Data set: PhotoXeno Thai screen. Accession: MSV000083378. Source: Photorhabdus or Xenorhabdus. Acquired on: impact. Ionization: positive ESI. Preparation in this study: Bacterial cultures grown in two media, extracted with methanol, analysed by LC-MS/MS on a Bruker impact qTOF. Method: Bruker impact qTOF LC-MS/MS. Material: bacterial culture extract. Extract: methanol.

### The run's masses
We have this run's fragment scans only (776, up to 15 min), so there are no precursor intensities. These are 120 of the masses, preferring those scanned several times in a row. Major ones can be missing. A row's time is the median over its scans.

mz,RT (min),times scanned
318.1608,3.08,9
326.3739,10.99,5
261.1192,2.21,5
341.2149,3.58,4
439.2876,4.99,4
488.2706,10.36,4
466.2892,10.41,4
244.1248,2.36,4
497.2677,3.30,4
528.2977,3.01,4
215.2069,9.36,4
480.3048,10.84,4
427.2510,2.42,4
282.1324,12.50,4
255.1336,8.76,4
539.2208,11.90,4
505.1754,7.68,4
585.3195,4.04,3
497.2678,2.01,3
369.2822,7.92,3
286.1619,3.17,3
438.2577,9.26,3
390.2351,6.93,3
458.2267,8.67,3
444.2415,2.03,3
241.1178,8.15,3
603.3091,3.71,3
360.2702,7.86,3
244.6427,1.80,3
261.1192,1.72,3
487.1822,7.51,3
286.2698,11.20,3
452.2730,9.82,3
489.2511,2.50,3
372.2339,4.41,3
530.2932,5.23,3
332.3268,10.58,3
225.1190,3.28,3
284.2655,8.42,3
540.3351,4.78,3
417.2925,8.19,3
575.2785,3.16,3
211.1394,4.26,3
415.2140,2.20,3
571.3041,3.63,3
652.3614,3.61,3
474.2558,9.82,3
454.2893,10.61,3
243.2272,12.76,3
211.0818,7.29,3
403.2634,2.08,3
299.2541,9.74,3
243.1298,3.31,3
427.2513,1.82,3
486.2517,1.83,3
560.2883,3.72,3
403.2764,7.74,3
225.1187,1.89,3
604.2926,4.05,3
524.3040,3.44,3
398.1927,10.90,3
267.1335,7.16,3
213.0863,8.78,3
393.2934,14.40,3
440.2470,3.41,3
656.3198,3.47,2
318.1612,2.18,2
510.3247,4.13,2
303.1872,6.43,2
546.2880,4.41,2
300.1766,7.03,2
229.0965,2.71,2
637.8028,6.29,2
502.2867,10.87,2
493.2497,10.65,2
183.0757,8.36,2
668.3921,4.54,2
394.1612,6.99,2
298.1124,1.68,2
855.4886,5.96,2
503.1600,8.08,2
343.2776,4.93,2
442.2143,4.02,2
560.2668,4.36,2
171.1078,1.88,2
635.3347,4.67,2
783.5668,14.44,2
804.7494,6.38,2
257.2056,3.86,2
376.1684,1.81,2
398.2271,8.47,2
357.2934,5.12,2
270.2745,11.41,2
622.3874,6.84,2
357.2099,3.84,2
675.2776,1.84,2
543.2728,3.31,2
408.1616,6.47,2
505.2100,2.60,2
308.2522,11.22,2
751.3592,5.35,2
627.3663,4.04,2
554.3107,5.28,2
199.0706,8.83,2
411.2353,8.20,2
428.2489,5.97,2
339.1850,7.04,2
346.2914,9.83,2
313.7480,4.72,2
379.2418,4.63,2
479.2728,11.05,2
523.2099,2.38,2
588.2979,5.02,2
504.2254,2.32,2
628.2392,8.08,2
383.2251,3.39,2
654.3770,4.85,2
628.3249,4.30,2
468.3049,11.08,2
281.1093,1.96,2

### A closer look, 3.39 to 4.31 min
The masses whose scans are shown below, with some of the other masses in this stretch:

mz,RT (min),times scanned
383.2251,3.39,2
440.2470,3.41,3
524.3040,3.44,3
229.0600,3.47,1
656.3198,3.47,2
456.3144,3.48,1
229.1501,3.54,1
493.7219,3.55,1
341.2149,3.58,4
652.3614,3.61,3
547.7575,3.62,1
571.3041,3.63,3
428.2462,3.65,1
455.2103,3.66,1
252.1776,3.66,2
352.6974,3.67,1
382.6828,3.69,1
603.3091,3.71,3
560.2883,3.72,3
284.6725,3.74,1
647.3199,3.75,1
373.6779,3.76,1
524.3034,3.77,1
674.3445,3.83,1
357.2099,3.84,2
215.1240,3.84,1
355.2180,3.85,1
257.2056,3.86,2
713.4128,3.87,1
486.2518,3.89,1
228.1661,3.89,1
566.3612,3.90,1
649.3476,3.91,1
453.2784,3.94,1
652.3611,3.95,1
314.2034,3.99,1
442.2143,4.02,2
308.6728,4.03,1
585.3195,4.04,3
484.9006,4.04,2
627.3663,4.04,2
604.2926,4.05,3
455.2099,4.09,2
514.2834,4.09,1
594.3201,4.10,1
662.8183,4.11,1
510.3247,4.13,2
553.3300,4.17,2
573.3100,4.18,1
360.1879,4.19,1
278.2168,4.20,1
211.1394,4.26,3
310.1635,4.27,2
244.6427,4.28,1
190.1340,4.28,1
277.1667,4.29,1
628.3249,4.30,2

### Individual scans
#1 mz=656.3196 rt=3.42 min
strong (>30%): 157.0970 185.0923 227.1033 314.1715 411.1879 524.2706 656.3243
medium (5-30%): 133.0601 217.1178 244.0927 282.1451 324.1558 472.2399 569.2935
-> Tentatively CCC(C)C(NC(=O)C(CCC(=O)O)NC(=O)C1CCCN1C(=O)C1CCCN1C(=O)C(N)CO)C(=O)NC(CC(N)=O)C(=O)O or a related isomer (C28H45N7O11, [M+H]+). Confidence 0.51. Class: Polypeptides.
Candidates for C28H45N7O11 [M+H]+, with the chance of each:
  CCC(C)C(NC(=O)C(CCC(=O)O)NC(=O)C1CCCN1C(=O)C1CCCN1C(=O)C(N)CO)C(=O)NC(CC(N)=O)C(=O)O (20%)
  not listed (80%)

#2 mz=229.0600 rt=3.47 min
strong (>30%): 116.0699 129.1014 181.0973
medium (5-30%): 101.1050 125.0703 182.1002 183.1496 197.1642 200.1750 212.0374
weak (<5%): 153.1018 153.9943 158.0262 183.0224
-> By mass alone: 116.0699 C5H10NO2+. Formula candidates: C9H13N2O3S+, score 0.55. The first would be C9H12N2O3S as [M+H]+.

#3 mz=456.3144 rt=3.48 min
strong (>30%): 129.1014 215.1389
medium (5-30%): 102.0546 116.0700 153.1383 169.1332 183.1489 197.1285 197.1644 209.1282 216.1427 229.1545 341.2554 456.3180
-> C22H42N5O5+; most likely C22H41N5O5 as [M+H]+. No structure assigned. Confidence 0.96.

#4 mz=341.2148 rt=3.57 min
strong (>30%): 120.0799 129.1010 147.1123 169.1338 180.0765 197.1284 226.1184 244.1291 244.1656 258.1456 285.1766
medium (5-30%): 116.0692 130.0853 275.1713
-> C16H29N4O4+; most likely C16H28N4O4 as [M+H]+. No structure assigned. A better scan would help confirm this. Confidence 0.80.
Candidates for C16H28N4O4 [M+H]+, with the chance of each:
  Pro-Lys-Pro, NCCCCC(NC(=O)C1CCCN1)C(=O)N1CCCC1C(=O)O (32%)
  prolylprolyllysine, NCCCCC(NC(=O)C1CCCN1C(=O)C1CCCN1)C(=O)O (4%)
  not listed (64%)

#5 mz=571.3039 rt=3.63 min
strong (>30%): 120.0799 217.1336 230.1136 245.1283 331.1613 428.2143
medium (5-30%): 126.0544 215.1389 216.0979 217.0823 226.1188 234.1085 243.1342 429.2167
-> C25H43N6O9+; most likely C25H42N6O9 as [M+H]+. No structure assigned. A better scan would help confirm this. Confidence 0.83.
Candidates for C25H42N6O9 [M+H]+, with the chance of each:
  CCC(C)C(NC(=O)C(N)CCC(=O)O)C(=O)NC(C(=O)N1CCCC1C(=O)NC(CC(N)=O)C(=O)O)C(C)C (11%)
  not listed (89%)

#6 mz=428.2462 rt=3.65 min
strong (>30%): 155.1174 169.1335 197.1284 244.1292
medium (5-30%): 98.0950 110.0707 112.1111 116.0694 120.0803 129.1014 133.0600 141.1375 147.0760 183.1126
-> By mass alone: 141.1375 C8H17N2+, 116.0694 C5H10NO2+, 112.1111 C7H14N+, 98.0950 C6H12N+. Formula candidates: C19H34N5O6+, score 0.08.

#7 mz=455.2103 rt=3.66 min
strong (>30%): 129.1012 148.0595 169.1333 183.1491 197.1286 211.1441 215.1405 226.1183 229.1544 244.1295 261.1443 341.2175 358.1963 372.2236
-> C20H31N4O8+; most likely C20H30N4O8 as [M+H]+. No structure assigned. A better scan would help confirm this. Confidence 0.84.
Candidates for C20H30N4O8 [M+H]+, with the chance of each:
  CC(C)C(NC(=O)C1CCCN1C(=O)C(CCC(=O)O)NC(=O)C1CCC(=O)N1)C(=O)O (in silico) (13%)
  not listed (87%)

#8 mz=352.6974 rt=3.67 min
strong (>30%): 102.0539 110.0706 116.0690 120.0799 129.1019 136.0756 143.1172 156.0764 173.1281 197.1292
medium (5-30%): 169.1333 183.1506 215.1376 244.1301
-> By mass alone: 116.0690 C5H10NO2+, 102.0539 C4H8NO2+.

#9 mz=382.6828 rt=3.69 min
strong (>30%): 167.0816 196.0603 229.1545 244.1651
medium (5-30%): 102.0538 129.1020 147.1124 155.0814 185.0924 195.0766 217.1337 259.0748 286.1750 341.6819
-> By mass alone: 102.0538 C4H8NO2+.

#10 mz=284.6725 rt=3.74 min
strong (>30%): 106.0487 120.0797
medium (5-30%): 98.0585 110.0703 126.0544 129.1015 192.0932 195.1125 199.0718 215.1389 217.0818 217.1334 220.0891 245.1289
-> Not annotated.

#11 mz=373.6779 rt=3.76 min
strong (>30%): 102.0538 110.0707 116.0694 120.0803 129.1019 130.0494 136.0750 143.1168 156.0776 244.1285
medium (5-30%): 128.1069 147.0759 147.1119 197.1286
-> By mass alone: 116.0694 C5H10NO2+, 102.0538 C4H8NO2+.

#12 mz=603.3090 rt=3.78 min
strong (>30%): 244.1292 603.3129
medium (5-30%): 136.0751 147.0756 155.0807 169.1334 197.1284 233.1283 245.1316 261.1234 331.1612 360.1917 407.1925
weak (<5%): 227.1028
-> C29H43N6O8+; most likely C29H42N6O8 as [M+H]+. No structure assigned. Confidence 0.89.
Candidates for C29H42N6O8 [M+H]+, with the chance of each:
  CC(C)C(N)C(=O)N1CCCC1C(=O)NC(Cc1ccc(O)cc1)C(=O)N1CCCC1C(=O)NC(CCC(N)=O)C(=O)O (43%)
  not listed (57%)

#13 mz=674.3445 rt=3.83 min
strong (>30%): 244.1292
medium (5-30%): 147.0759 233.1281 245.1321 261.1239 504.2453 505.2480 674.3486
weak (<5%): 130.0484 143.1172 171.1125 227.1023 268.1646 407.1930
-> Tentatively CC(N)C(=O)NC(C(=O)N1CCCC1C(=O)NC(Cc1ccc(O)cc1)C(=O)N1CCCC1C(=O)NC(CCC(N)=O)C(=O)O)C(C)C or a related isomer (C32H47N7O9, [M+H]+). Confidence 0.51.

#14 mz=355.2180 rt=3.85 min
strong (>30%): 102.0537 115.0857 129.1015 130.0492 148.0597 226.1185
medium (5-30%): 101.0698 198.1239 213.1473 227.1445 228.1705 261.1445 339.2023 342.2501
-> By mass alone: 115.0857 C5H11N2O+, 102.0537 C4H8NO2+, 101.0698 C4H9N2O+.

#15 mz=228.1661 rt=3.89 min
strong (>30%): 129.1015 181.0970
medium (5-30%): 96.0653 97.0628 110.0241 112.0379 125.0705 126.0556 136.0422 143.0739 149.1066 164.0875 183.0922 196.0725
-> Unassigned.

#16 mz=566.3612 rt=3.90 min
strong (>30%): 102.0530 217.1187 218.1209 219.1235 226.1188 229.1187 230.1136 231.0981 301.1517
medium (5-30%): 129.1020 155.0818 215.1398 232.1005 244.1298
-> By mass alone: 102.0530 C4H8NO2+.

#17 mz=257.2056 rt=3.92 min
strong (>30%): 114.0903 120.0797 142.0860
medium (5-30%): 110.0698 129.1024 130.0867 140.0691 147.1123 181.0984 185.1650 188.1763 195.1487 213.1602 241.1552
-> No confident match or formula.

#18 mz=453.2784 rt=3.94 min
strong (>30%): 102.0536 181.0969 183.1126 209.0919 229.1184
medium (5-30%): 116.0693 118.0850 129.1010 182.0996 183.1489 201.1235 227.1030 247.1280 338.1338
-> By mass alone: 118.0850 C5H12NO2+, 116.0693 C5H10NO2+, 102.0536 C4H8NO2+. Formula candidates: C20H41N2O9+, score 0.13.

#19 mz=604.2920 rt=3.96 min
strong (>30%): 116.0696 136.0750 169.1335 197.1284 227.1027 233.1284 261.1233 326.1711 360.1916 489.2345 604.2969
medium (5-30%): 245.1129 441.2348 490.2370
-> Likely beta-casochemotide-1, CC(C)C(NC(=O)C1CCCN1C(=O)C(N)Cc1ccc(O)cc1)C(=O)NC(CCC(=O)O)C(=O)N1CCCC1C(=O)O or a close isomer (C29H41N5O9, [M+H]+). Confidence 0.74. Class: Polypeptides.

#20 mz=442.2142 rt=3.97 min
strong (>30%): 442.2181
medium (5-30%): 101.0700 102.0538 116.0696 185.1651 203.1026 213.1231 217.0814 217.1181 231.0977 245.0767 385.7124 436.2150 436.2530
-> By mass alone: 116.0696 C5H10NO2+, 102.0538 C4H8NO2+, 101.0700 C4H9N2O+. Formula candidates: C24H32N3O3S+, score 0.15.

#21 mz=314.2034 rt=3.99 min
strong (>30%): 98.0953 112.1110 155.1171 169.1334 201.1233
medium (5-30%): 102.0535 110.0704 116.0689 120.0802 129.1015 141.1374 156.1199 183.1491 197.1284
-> Ion formula probably C15H28N3O4+. Confidence 0.59.

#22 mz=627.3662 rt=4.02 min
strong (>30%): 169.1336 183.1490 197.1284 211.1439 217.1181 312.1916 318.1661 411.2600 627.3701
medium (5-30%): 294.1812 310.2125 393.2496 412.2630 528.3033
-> Tentatively CCC(C)C(NC(=O)C1CCCN1C(=O)C(N)C(C)C)C(=O)NC(C(=O)N1CCCC1C(=O)NC(C(=O)O)C(C)O)C(C)O or a related isomer (C29H50N6O9, [M+H]+). Confidence 0.52. Class: Polypeptides.
Candidates for C29H50N6O9 [M+H]+, with the chance of each:
  CCC(C)C(NC(=O)C1CCCN1C(=O)C(N)C(C)C)C(=O)NC(C(=O)N1CCCC1C(=O)NC(C(=O)O)C(C)O)C(C)O (38%)
  CC(C)CC(NC(=O)C1CCCN1C(=O)C(N)C(C)C)C(=O)NC(C(=O)N1CCCC1C(=O)NC(C(=O)O)C(C)O)C(C)O (in silico) (4%)
  not listed (58%)

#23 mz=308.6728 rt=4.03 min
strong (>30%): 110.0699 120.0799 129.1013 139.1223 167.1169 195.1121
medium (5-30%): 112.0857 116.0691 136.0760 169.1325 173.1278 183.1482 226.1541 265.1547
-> No confident match or formula.

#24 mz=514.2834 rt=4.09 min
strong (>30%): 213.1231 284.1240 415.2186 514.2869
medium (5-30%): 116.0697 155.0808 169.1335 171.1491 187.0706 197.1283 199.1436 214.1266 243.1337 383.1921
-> C23H40N5O8+; most likely C23H39N5O8 as [M+H]+. No structure assigned. Confidence 0.76.

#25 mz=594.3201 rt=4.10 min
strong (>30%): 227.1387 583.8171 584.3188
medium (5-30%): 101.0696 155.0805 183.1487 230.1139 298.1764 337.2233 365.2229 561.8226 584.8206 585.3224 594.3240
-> Composition C27H44N7O8+; not identified further. A better scan would help confirm this. Confidence 0.97.

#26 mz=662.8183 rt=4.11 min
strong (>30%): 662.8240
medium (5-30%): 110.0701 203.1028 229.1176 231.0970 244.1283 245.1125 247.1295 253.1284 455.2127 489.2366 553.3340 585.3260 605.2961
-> No annotation.

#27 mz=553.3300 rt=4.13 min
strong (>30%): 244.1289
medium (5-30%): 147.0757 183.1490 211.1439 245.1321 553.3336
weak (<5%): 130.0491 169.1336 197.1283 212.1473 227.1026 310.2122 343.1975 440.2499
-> Tentatively CC(C)CC(N)C(=O)N1CCCC1C(=O)NC(C(=O)N1CCCC1C(=O)NC(CCC(N)=O)C(=O)O)C(C)C or a related isomer (C26H44N6O7, [M+H]+). Confidence 0.54.

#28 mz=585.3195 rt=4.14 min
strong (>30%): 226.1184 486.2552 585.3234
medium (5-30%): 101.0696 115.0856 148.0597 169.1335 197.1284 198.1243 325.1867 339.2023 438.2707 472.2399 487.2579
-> Tentatively CC(C)CC(NC(=O)C(CCC(N)=O)NC(=O)C1CCCN1C(=O)C(N)C(C)C)C(=O)NC(CCC(=O)O)C(=O)O or a related isomer (C26H44N6O9, [M+H]+). Confidence 0.52. Class: Polypeptides.
Candidates for C26H44N6O9 [M+H]+, with the chance of each:
  CC(C)CC(NC(=O)C(CCC(N)=O)NC(=O)C1CCCN1C(=O)C(N)C(C)C)C(=O)NC(CCC(=O)O)C(=O)O (22%)
  CCC(C)C(NC(=O)C(CCC(N)=O)NC(=O)C1CCCN1C(=O)C(N)C(C)C)C(=O)NC(CCC(=O)O)C(=O)O (in silico) (4%)
  not listed (74%)

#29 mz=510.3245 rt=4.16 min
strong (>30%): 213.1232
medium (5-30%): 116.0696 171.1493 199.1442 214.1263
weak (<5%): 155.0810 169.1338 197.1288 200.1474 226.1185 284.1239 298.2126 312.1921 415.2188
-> Likely CC(C)C(N)C(=O)NC(C(=O)NC(C(=O)N1CCCC1C(=O)N1CCCC1C(=O)O)C(C)C)C(C)C or a close isomer (C25H43N5O6, [M+H]+). Confidence 0.78.

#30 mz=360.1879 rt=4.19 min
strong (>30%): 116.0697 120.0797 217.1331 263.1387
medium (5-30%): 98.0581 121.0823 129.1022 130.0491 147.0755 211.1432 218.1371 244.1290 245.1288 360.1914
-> Tentatively Pro-Phe-Pro, O=C(NC(Cc1ccccc1)C(=O)N1CCCC1C(=O)O)C1CCCN1 or a related isomer (C19H25N3O4, [M+H]+). Confidence 0.52.
Candidates for C19H25N3O4 [M+H]+, with the chance of each:
  Pro-Phe-Pro, O=C(NC(Cc1ccccc1)C(=O)N1CCCC1C(=O)O)C1CCCN1 (34%)
  Phe-Pro-Pro, NC(Cc1ccccc1)C(=O)N1CCCC1C(=O)N1CCCC1C(=O)O (8%)
  not listed (58%)

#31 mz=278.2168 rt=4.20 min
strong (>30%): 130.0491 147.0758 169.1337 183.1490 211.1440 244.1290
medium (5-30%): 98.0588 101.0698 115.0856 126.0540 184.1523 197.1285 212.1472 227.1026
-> By mass alone: 115.0856 C5H11N2O+, 101.0698 C4H9N2O+.

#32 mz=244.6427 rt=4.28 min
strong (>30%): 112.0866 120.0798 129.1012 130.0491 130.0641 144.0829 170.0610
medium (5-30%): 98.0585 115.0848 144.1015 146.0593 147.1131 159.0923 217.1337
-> No annotation.

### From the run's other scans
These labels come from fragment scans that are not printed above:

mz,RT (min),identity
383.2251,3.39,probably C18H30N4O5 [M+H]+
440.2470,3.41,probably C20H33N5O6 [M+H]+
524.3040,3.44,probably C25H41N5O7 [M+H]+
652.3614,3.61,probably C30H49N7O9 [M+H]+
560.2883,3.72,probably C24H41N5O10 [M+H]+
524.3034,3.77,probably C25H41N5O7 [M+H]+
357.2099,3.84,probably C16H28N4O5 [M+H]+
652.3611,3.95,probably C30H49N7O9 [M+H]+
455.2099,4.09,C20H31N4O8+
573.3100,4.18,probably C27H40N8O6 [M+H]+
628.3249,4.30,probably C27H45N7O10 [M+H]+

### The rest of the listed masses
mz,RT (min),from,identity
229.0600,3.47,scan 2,unknown
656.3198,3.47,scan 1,"tentatively CCC(C)C(NC(=O)C(CCC(=O)O)NC(=O)C1CCCN1C(=O)C1CCCN1C(=O)C(N)CO)C(=O)NC(CC(N)=O)C(=O)O or an isomer, C28H45N7O11 [M+H]+"
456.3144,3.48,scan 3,probably C22H41N5O5 [M+H]+
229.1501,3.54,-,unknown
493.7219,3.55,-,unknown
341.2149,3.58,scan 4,probably C16H28N4O4 [M+H]+
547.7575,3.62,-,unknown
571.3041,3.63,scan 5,probably C25H42N6O9 [M+H]+
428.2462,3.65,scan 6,unknown
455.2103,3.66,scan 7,probably C20H30N4O8 [M+H]+
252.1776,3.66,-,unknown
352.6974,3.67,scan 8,unknown
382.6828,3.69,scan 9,unknown
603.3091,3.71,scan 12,probably C29H42N6O8 [M+H]+
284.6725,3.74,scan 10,unknown
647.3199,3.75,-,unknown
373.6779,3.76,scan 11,unknown
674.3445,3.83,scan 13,"tentatively CC(N)C(=O)NC(C(=O)N1CCCC1C(=O)NC(Cc1ccc(O)cc1)C(=O)N1CCCC1C(=O)NC(CCC(N)=O)C(=O)O)C(C)C or an isomer, C32H47N7O9 [M+H]+"
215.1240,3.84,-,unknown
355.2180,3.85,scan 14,unknown
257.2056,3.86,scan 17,unknown
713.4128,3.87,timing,probably [2M+H]+ of the molecule that gives 357.2099 (C16H28N4O5)
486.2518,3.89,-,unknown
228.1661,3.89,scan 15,unknown
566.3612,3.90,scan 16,unknown
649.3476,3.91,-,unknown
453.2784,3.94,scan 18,unknown
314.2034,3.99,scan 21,tentatively C15H28N3O4+
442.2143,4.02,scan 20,unknown
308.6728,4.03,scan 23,unknown
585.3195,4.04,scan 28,"tentatively CC(C)CC(NC(=O)C(CCC(N)=O)NC(=O)C1CCCN1C(=O)C(N)C(C)C)C(=O)NC(CCC(=O)O)C(=O)O or an isomer, C26H44N6O9 [M+H]+"
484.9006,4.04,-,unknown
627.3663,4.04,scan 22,"tentatively CCC(C)C(NC(=O)C1CCCN1C(=O)C(N)C(C)C)C(=O)NC(C(=O)N1CCCC1C(=O)NC(C(=O)O)C(C)O)C(C)O or an isomer, C29H50N6O9 [M+H]+"
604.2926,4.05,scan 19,"likely beta-casochemotide-1 or an isomer, C29H41N5O9 [M+H]+"
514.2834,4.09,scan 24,probably C23H39N5O8 [M+H]+
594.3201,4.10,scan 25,probably C27H44N7O8+
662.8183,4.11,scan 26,unknown
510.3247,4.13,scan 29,"likely CC(C)C(N)C(=O)NC(C(=O)NC(C(=O)N1CCCC1C(=O)N1CCCC1C(=O)O)C(C)C)C(C)C or an isomer, C25H43N5O6 [M+H]+"
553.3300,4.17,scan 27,"tentatively CC(C)CC(N)C(=O)N1CCCC1C(=O)NC(C(=O)N1CCCC1C(=O)NC(CCC(N)=O)C(=O)O)C(C)C or an isomer, C26H44N6O7 [M+H]+"
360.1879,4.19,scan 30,"tentatively Pro-Phe-Pro or an isomer, C19H25N3O4 [M+H]+"
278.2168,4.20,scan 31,unknown
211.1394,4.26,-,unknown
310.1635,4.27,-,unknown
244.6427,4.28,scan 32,unknown
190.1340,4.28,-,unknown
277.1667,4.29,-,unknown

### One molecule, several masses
- At 3.84 min, 2 masses probably come from one molecule, C16H28N4O5: 357.2099 [M+H]+ and 713.4128 [2M+H]+.